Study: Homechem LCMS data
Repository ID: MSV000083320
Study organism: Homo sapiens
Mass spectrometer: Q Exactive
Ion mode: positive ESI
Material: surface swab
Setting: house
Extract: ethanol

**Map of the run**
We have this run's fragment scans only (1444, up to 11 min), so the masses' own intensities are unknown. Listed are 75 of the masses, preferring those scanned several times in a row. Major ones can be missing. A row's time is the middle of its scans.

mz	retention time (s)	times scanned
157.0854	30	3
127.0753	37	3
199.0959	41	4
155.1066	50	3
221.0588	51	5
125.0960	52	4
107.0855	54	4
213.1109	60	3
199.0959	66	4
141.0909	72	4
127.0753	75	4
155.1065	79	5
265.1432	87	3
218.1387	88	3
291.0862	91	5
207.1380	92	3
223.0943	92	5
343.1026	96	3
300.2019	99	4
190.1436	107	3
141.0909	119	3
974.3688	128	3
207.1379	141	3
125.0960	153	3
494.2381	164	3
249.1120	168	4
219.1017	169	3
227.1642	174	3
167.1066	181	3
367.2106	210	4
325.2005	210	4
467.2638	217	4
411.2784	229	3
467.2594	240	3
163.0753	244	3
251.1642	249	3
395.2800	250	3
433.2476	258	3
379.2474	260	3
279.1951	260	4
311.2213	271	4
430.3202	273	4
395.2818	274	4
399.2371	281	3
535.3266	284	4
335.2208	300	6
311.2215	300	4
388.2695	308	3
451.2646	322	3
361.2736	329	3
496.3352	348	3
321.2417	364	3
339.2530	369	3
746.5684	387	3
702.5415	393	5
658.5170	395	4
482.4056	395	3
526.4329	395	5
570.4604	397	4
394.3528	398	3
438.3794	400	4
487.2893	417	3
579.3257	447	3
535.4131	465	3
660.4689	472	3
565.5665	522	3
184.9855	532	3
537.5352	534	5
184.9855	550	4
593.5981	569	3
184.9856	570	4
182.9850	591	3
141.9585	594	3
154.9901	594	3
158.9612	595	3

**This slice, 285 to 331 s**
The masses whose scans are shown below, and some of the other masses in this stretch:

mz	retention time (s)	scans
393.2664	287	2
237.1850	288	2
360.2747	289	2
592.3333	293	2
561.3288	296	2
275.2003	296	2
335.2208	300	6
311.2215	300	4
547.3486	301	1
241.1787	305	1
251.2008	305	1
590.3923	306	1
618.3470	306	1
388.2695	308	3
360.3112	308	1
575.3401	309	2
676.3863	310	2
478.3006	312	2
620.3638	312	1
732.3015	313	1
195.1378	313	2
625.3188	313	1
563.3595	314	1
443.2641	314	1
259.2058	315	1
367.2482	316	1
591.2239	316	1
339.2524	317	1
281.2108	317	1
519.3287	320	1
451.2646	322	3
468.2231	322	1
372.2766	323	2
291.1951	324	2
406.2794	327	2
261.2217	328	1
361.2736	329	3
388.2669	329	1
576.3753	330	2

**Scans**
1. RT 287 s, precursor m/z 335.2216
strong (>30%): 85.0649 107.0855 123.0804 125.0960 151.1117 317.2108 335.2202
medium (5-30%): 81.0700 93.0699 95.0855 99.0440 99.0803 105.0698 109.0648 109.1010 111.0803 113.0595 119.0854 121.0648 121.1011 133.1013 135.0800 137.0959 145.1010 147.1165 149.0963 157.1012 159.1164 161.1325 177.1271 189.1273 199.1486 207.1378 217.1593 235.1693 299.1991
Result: Ion formula C20H31O4+; adduct and structure open.
Peaks:
  m/z 81.0700 C6H9+
  m/z 85.0649 C5H9O+
  m/z 93.0699 C7H9+
  m/z 95.0855 C7H11+
  m/z 99.0440 C5H7O2+
  m/z 99.0803 C6H11O+
  m/z 105.0698 C8H9+
  m/z 107.0855 C8H11+
  m/z 109.0648 C7H9O+
  m/z 109.1010 C8H13+
  m/z 111.0803 C7H11O+
  m/z 113.0595 C6H9O2+
  m/z 119.0854 C9H11+
  m/z 121.0648 C8H9O+
  m/z 133.1013 C10H13+
  m/z 137.0959 C9H13O+
  m/z 145.1010 C11H13+
  m/z 147.1165 C11H15+
  m/z 149.0963 C10H13O+
  m/z 151.1117 C10H15O+
  m/z 157.1012 C12H13+
  m/z 159.1164 C12H15+
  m/z 161.1325 C12H17+
  m/z 177.1271 C12H17O+
  m/z 189.1273 C13H17O+
  m/z 199.1486 C15H19+
  m/z 207.1378 C13H19O2+
  m/z 217.1593 C15H21O+
  m/z 235.1693 C15H23O2+
  m/z 299.1991 C20H27O2+ loss of 2 H2O
  m/z 317.2108 C20H29O3+ loss of H2O
  m/z 335.2202 C20H31O4+ precursor

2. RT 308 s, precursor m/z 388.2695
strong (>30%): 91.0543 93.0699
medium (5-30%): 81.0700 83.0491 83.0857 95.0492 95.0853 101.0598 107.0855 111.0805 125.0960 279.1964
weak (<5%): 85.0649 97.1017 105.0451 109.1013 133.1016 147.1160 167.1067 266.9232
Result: Ion formula C20H38NO6+; adduct and structure open.
Peaks:
  m/z 81.0700 C6H9+
  m/z 83.0491 C5H7O+
  m/z 83.0857 C6H11+
  m/z 91.0543 C7H7+
  m/z 93.0699 C7H9+
  m/z 95.0492 C6H7O+
  m/z 95.0853 C7H11+
  m/z 101.0598 C5H9O2+
  m/z 107.0855 C8H11+
  m/z 111.0805 C7H11O+
  m/z 133.1016 C10H13+
  m/z 167.1067 C10H15O2+
  m/z 279.1964 C17H27O3+

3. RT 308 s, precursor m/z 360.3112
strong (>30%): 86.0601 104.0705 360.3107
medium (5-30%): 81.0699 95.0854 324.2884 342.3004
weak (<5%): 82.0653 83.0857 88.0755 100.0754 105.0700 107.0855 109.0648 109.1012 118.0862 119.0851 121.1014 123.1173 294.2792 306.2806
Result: Ion C20H42NO4+, likely [M+H]+ of C20H41NO4; structure open.
Peaks:
  m/z 81.0699 C6H9+
  m/z 86.0601 C4H8NO+
  m/z 95.0854 C7H11+
  m/z 100.0754 C5H10NO+
  m/z 104.0705 C4H10NO2+
  m/z 294.2792 C19H36NO+
  m/z 324.2884 C20H38NO2+ loss of 2 H2O
  m/z 342.3004 C20H40NO3+ loss of H2O
  m/z 360.3107 C20H42NO4+ precursor

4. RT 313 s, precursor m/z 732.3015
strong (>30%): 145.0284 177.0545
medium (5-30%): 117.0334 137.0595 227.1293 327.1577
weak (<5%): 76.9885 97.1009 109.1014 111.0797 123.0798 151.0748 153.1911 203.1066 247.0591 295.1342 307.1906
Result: Tentatively COc1cc(C=CC(=O)OCC(Cc2ccc(O)c(OC)c2)C(COC(=O)C=Cc2ccc(O)c(OC)c2)Cc2ccc(O)c(OC)c2)ccc1O (C40H42O12, [M+NH4]+).
Peaks:
  m/z 97.1009 C7H13+
  m/z 117.0334 C8H5O+
  m/z 137.0595 C8H9O2+
  m/z 145.0284 C9H5O2+
  m/z 177.0545 C10H9O3+
  m/z 203.1066 C13H15O2+
  m/z 327.1577 C20H23O4+
Possible structures for C40H42O12 [M+NH4]+ (probability):
  COc1cc(C=CC(=O)OCC(Cc2ccc(O)c(OC)c2)C(COC(=O)C=Cc2ccc(O)c(OC)c2)Cc2ccc(O)c(OC)c2)ccc1O, p=64%
  COc1ccc(C=CC(=O)OCC(Cc2ccc(O)c(OC)c2)C(COC(=O)C=Cc2ccc(O)c(OC)c2)Cc2ccc(O)c(OC)c2)cc1O, p=7%
  other, p=29%

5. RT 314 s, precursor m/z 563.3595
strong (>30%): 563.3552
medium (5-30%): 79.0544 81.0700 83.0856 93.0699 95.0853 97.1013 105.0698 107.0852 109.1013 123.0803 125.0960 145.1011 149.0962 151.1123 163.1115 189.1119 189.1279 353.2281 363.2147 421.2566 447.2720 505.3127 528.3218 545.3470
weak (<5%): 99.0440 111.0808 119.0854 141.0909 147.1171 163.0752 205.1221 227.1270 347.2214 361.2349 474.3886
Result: Best ion formula, uncertain: C32H51O8+. This scan alone may not settle the call.
Peaks:
  m/z 79.0544 C6H7+
  m/z 81.0700 C6H9+
  m/z 83.0856 C6H11+
  m/z 93.0699 C7H9+
  m/z 95.0853 C7H11+
  m/z 97.1013 C7H13+
  m/z 99.0440 C5H7O2+
  m/z 105.0698 C8H9+
  m/z 107.0852 C8H11+
  m/z 109.1013 C8H13+
  m/z 111.0808 C7H11O+
  m/z 119.0854 C9H11+
  m/z 141.0909 C8H13O2+
  m/z 145.1011 C11H13+
  m/z 147.1171 C11H15+
  m/z 149.0962 C10H13O+
  m/z 151.1123 C10H15O+
  m/z 163.0752 C10H11O2+
  m/z 163.1115 C11H15O+
  m/z 189.1119 C9H17O4+
  m/z 189.1279 C13H17O+
  m/z 205.1221 C13H17O2+
  m/z 227.1270 C12H19O4+
  m/z 347.2214 C21H31O4+
  m/z 421.2566 C24H37O6+
  m/z 447.2720 C26H39O6+
  m/z 545.3470 C32H49O7+ loss of H2O
  m/z 563.3552 C32H51O8+ precursor

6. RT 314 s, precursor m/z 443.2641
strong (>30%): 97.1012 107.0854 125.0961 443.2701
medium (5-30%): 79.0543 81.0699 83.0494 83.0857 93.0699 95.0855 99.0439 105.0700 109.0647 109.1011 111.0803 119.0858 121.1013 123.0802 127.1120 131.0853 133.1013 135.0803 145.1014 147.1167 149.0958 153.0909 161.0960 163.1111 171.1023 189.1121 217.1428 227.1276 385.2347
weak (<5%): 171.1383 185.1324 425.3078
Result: Ion formula C23H39O8+; adduct and structure open.
Peaks:
  m/z 79.0543 C6H7+
  m/z 81.0699 C6H9+
  m/z 83.0494 C5H7O+
  m/z 83.0857 C6H11+
  m/z 93.0699 C7H9+
  m/z 95.0855 C7H11+
  m/z 97.1012 C7H13+
  m/z 99.0439 C5H7O2+
  m/z 105.0700 C8H9+
  m/z 107.0854 C8H11+
  m/z 109.0647 C7H9O+
  m/z 109.1011 C8H13+
  m/z 111.0803 C7H11O+
  m/z 119.0858 C9H11+
  m/z 127.1120 C8H15O+
  m/z 131.0853 C10H11+
  m/z 133.1013 C10H13+
  m/z 145.1014 C11H13+
  m/z 147.1167 C11H15+
  m/z 149.0958 C10H13O+
  m/z 153.0909 C9H13O2+
  m/z 161.0960 C11H13O+
  m/z 163.1111 C11H15O+
  m/z 171.1023 C9H15O3+
  m/z 171.1383 C10H19O2+
  m/z 185.1324 C14H17+
  m/z 189.1121 C9H17O4+
  m/z 217.1428 C11H21O4+
  m/z 227.1276 C12H19O4+

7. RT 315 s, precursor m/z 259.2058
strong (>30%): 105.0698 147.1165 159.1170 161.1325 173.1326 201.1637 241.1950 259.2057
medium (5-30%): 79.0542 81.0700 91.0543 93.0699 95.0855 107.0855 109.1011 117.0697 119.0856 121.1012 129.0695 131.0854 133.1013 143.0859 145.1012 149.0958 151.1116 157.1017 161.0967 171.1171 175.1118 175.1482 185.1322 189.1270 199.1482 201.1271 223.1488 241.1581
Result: Ion formula C18H27O+; adduct and structure open.
Peaks:
  m/z 79.0542 C6H7+
  m/z 81.0700 C6H9+
  m/z 91.0543 C7H7+
  m/z 93.0699 C7H9+
  m/z 95.0855 C7H11+
  m/z 105.0698 C8H9+
  m/z 107.0855 C8H11+
  m/z 109.1011 C8H13+
  m/z 117.0697 C9H9+
  m/z 119.0856 C9H11+
  m/z 129.0695 C10H9+
  m/z 131.0854 C10H11+
  m/z 133.1013 C10H13+
  m/z 143.0859 C11H11+
  m/z 145.1012 C11H13+
  m/z 147.1165 C11H15+
  m/z 149.0958 C10H13O+
  m/z 151.1116 C10H15O+
  m/z 157.1017 C12H13+
  m/z 159.1170 C12H15+
  m/z 161.0967 C11H13O+ loss of C7H14
  m/z 161.1325 C12H17+ loss of C6H10O
  m/z 171.1171 C13H15+ loss of C5H12O
  m/z 173.1326 C13H17+ loss of C5H10O
  m/z 175.1118 C12H15O+ loss of C6H12
  m/z 175.1482 C13H19+ loss of C5H8O
  m/z 185.1322 C14H17+ loss of C4H10O
  m/z 189.1270 C13H17O+ loss of C5H10
  m/z 199.1482 C15H19+ loss of C3H8O
  m/z 201.1271 C14H17O+ loss of C4H10
  m/z 201.1637 C15H21+ loss of C3H6O
  m/z 241.1950 C18H25+ loss of H2O
  m/z 259.2057 C18H27O+ precursor

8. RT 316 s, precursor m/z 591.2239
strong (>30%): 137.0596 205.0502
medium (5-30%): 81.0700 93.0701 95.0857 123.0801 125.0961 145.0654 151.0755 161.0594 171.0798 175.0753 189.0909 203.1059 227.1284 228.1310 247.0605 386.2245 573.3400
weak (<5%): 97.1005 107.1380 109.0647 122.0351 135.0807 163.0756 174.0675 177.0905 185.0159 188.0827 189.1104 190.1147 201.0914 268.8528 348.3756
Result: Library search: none. Ranked ion formulas (unconfirmed): C33H35O10+, score 0.16. By mass alone: 95.0857 C7H11+, 93.0701 C7H9+, 81.0700 C6H9+.

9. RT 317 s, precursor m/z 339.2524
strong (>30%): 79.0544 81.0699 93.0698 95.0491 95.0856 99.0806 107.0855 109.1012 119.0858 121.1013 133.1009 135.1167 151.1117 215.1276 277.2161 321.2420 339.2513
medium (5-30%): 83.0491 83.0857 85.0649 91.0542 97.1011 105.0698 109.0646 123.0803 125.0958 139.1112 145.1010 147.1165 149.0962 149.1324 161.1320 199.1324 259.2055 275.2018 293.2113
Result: Ion C20H35O4+, likely [M+H]+ of C20H34O4; structure open.
Peaks:
  m/z 79.0544 C6H7+
  m/z 81.0699 C6H9+
  m/z 83.0491 C5H7O+
  m/z 83.0857 C6H11+
  m/z 85.0649 C5H9O+
  m/z 91.0542 C7H7+
  m/z 93.0698 C7H9+
  m/z 95.0491 C6H7O+
  m/z 95.0856 C7H11+
  m/z 97.1011 C7H13+
  m/z 99.0806 C6H11O+
  m/z 105.0698 C8H9+
  m/z 107.0855 C8H11+
  m/z 109.0646 C7H9O+
  m/z 109.1012 C8H13+
  m/z 119.0858 C9H11+
  m/z 133.1009 C10H13+
  m/z 135.1167 C10H15+
  m/z 139.1112 C9H15O+
  m/z 145.1010 C11H13+
  m/z 147.1165 C11H15+
  m/z 149.0962 C10H13O+
  m/z 149.1324 C11H17+
  m/z 151.1117 C10H15O+
  m/z 161.1320 C12H17+
  m/z 199.1324 C11H19O3+
  m/z 215.1276 C11H19O4+
  m/z 259.2055 C18H27O+
  m/z 277.2161 C18H29O2+ loss of C2H6O2
  m/z 293.2113 C18H29O3+ loss of C2H6O
  m/z 321.2420 C20H33O3+ loss of H2O
  m/z 339.2513 C20H35O4+ precursor

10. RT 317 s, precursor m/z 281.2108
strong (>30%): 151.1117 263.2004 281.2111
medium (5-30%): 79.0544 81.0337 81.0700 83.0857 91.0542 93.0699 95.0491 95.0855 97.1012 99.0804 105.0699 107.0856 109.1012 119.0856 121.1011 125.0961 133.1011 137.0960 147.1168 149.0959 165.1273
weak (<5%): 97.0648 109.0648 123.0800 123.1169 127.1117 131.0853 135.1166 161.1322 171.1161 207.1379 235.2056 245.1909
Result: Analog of 8-[3-oxo-2-[(E)-pent-2-enyl]cyclopenten-1-yl]octanoic acid (CCC=CCC1=C(CCCCCCCC(=O)O)CCC1=O); mass difference -12.0000, -C. That gives C17H28O3 ([M+H]+). The link is tentative.
Peaks:
  m/z 79.0544 C6H7+
  m/z 81.0700 C6H9+
  m/z 83.0857 C6H11+
  m/z 91.0542 C7H7+
  m/z 93.0699 C7H9+
  m/z 95.0491 C6H7O+
  m/z 95.0855 C7H11+
  m/z 97.0648 C6H9O+
  m/z 97.1012 C7H13+
  m/z 105.0699 C8H9+
  m/z 107.0856 C8H11+
  m/z 109.0648 C7H9O+
  m/z 109.1012 C8H13+
  m/z 119.0856 C9H11+
  m/z 123.1169 C9H15+
  m/z 131.0853 C10H11+
  m/z 133.1011 C10H13+
  m/z 135.1166 C10H15+
  m/z 137.0960 C9H13O+
  m/z 147.1168 C11H15+
  m/z 149.0959 C10H13O+
  m/z 151.1117 C10H15O+
  m/z 161.1322 C12H17+
  m/z 165.1273 C11H17O+
  m/z 207.1379 C13H19O2+ loss of C4H10O
  m/z 235.2056 C16H27O+ loss of CH2O2
  m/z 245.1909 C17H25O+ loss of 2 H2O
  m/z 263.2004 C17H27O2+ loss of H2O
  m/z 281.2111 C17H29O3+ precursor

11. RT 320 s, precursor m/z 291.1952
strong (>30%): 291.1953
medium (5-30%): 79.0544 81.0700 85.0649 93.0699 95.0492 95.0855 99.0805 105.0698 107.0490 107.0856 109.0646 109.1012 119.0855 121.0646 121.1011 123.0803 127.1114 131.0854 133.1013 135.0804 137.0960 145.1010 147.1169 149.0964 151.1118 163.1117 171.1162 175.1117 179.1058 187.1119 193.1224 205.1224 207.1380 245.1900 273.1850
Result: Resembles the [M+H]+ spectrum of FA 18:4 (m/z 277.2162); the precursor differs by +O -H2. So [M+H]+ of C18H26O3. The formula is firmer than the structure.
Peaks:
  m/z 79.0544 C6H7+
  m/z 81.0700 C6H9+
  m/z 93.0699 C7H9+
  m/z 95.0492 C6H7O+
  m/z 95.0855 C7H11+
  m/z 99.0805 C6H11O+
  m/z 105.0698 C8H9+
  m/z 107.0490 C7H7O+
  m/z 107.0856 C8H11+
  m/z 109.0646 C7H9O+
  m/z 109.1012 C8H13+
  m/z 119.0855 C9H11+
  m/z 121.0646 C8H9O+
  m/z 133.1013 C10H13+
  m/z 137.0960 C9H13O+
  m/z 145.1010 C11H13+
  m/z 147.1169 C11H15+
  m/z 149.0964 C10H13O+
  m/z 151.1118 C10H15O+
  m/z 163.1117 C11H15O+
  m/z 171.1162 C13H15+
  m/z 175.1117 C12H15O+
  m/z 179.1058 C11H15O2+
  m/z 187.1119 C13H15O+
  m/z 193.1224 C12H17O2+ loss of C6H10O
  m/z 207.1380 C13H19O2+ loss of C5H8O
  m/z 245.1900 C17H25O+ loss of CH2O2
  m/z 273.1850 C18H25O2+ loss of H2O
  m/z 291.1953 C18H27O3+ precursor

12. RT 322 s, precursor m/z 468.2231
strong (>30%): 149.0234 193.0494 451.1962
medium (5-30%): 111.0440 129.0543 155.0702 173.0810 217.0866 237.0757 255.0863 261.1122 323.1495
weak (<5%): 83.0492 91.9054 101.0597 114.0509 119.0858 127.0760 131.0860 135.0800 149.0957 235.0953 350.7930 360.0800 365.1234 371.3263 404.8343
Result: Ion C23H34NO9+, likely [M+NH4]+ of C23H30O9; structure open.
Peaks:
  m/z 111.0440 C6H7O2+
  m/z 129.0543 C6H9O3+
  m/z 149.0234 C8H5O3+
  m/z 155.0702 C8H11O3+
  m/z 173.0810 C8H13O4+
  m/z 193.0494 C10H9O4+
  m/z 217.0866 C13H13O3+
  m/z 237.0757 C12H13O5+
  m/z 255.0863 C12H15O6+
  m/z 261.1122 C15H17O4+
  m/z 323.1495 C17H23O6+
  m/z 451.1962 C23H31O9+ loss of NH3

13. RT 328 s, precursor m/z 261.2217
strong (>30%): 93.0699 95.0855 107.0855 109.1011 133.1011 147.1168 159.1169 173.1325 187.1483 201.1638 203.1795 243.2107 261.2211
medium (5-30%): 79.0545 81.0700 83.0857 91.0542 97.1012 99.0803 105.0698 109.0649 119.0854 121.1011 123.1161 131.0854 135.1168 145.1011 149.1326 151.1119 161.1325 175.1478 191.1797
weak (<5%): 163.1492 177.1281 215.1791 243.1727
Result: Ion formula C18H29O+; adduct and structure open.
Peaks:
  m/z 79.0545 C6H7+
  m/z 81.0700 C6H9+
  m/z 83.0857 C6H11+
  m/z 91.0542 C7H7+
  m/z 93.0699 C7H9+
  m/z 95.0855 C7H11+
  m/z 97.1012 C7H13+
  m/z 99.0803 C6H11O+
  m/z 105.0698 C8H9+
  m/z 107.0855 C8H11+
  m/z 109.0649 C7H9O+
  m/z 109.1011 C8H13+
  m/z 119.0854 C9H11+
  m/z 123.1161 C9H15+
  m/z 131.0854 C10H11+
  m/z 133.1011 C10H13+
  m/z 135.1168 C10H15+
  m/z 145.1011 C11H13+
  m/z 147.1168 C11H15+
  m/z 149.1326 C11H17+
  m/z 151.1119 C10H15O+
  m/z 159.1169 C12H15+
  m/z 161.1325 C12H17+
  m/z 173.1325 C13H17+ loss of C5H12O
  m/z 175.1478 C13H19+ loss of C5H10O
  m/z 187.1483 C14H19+ loss of C4H10O
  m/z 191.1797 C14H23+ loss of C4H6O
  m/z 201.1638 C15H21+ loss of C3H8O
  m/z 203.1795 C15H23+ loss of C3H6O
  m/z 243.2107 C18H27+ loss of H2O
  m/z 261.2211 C18H29O+ precursor

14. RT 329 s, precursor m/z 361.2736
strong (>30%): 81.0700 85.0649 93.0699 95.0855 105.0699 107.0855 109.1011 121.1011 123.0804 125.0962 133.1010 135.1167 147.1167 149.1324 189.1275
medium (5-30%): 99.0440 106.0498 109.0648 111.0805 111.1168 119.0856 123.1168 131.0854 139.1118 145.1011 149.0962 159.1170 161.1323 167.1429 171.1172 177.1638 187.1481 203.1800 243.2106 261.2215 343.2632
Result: Ion formula C23H37O3+; adduct and structure open.
Peaks:
  m/z 81.0700 C6H9+
  m/z 85.0649 C5H9O+
  m/z 93.0699 C7H9+
  m/z 95.0855 C7H11+
  m/z 99.0440 C5H7O2+
  m/z 105.0699 C8H9+
  m/z 107.0855 C8H11+
  m/z 109.0648 C7H9O+
  m/z 109.1011 C8H13+
  m/z 111.0805 C7H11O+
  m/z 111.1168 C8H15+
  m/z 119.0856 C9H11+
  m/z 123.1168 C9H15+
  m/z 131.0854 C10H11+
  m/z 133.1010 C10H13+
  m/z 135.1167 C10H15+
  m/z 139.1118 C9H15O+
  m/z 145.1011 C11H13+
  m/z 147.1167 C11H15+
  m/z 149.0962 C10H13O+
  m/z 149.1324 C11H17+
  m/z 159.1170 C12H15+
  m/z 161.1323 C12H17+
  m/z 167.1429 C11H19O+
  m/z 171.1172 C13H15+
  m/z 177.1638 C13H21+
  m/z 187.1481 C14H19+
  m/z 189.1275 C13H17O+
  m/z 203.1800 C15H23+
  m/z 243.2106 C18H27+
  m/z 261.2215 C18H29O+
  m/z 343.2632 C23H35O2+ loss of H2O

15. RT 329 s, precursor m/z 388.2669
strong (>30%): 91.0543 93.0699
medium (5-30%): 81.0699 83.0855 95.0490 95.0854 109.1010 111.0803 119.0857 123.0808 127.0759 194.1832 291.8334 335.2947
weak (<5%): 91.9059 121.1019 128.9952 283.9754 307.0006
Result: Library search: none. Ranked ion formulas (unconfirmed): C24H38NOS+, score 0.21; C18H39NNaO6+, score 0.20. By mass alone: 127.0759 C7H11O2+, 119.0857 C9H11+, 111.0803 C7H11O+, 109.1010 C8H13+, 95.0854 C7H11+, 95.0490 C6H7O+, 93.0699 C7H9+, 91.0543 C7H7+, 83.0855 C6H11+, 81.0699 C6H9+.

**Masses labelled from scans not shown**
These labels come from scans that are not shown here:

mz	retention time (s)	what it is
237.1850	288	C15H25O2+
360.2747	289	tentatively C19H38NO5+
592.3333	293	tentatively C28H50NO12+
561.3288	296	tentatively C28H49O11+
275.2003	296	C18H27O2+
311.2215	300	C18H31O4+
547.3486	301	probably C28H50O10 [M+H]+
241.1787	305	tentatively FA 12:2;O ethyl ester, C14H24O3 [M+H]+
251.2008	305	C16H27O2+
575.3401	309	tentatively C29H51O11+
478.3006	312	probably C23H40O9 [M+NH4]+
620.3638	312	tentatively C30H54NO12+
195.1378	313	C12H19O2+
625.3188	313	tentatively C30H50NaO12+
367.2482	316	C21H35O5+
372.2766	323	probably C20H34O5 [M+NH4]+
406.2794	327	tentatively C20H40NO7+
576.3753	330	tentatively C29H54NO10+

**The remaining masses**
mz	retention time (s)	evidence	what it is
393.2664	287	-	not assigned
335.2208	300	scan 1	C20H31O4+
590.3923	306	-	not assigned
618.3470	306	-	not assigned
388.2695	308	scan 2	C20H38NO6+
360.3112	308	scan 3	probably C20H41NO4 [M+H]+
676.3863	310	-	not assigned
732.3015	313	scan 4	tentatively COc1cc(C=CC(=O)OCC(Cc2ccc(O)c(OC)c2)C(COC(=O)C=Cc2ccc(O)c(OC)c2)Cc2ccc(O)c(OC)c2)ccc1O, C40H42O12 [M+NH4]+
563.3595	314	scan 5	tentatively C32H51O8+
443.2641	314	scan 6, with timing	probably [M+H-H2O]+ of the molecule that gives 478.3006 (C23H40O9)
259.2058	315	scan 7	C18H27O+
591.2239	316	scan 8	not assigned
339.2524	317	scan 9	probably C20H34O4 [M+H]+
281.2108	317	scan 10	probably C17H28O3 [M+H]+
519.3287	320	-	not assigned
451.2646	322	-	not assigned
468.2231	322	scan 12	probably C23H30O9 [M+NH4]+
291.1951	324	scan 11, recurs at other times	probably C18H26O3 [M+H]+ (perhaps background, or a peak's tail)
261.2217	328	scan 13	C18H29O+
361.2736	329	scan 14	C23H37O3+
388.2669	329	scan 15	not assigned

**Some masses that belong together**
- At 312 s, 2 masses probably come from one molecule, C23H40O9: 478.3006 [M+NH4]+ and 443.2641 [M+H-H2O]+.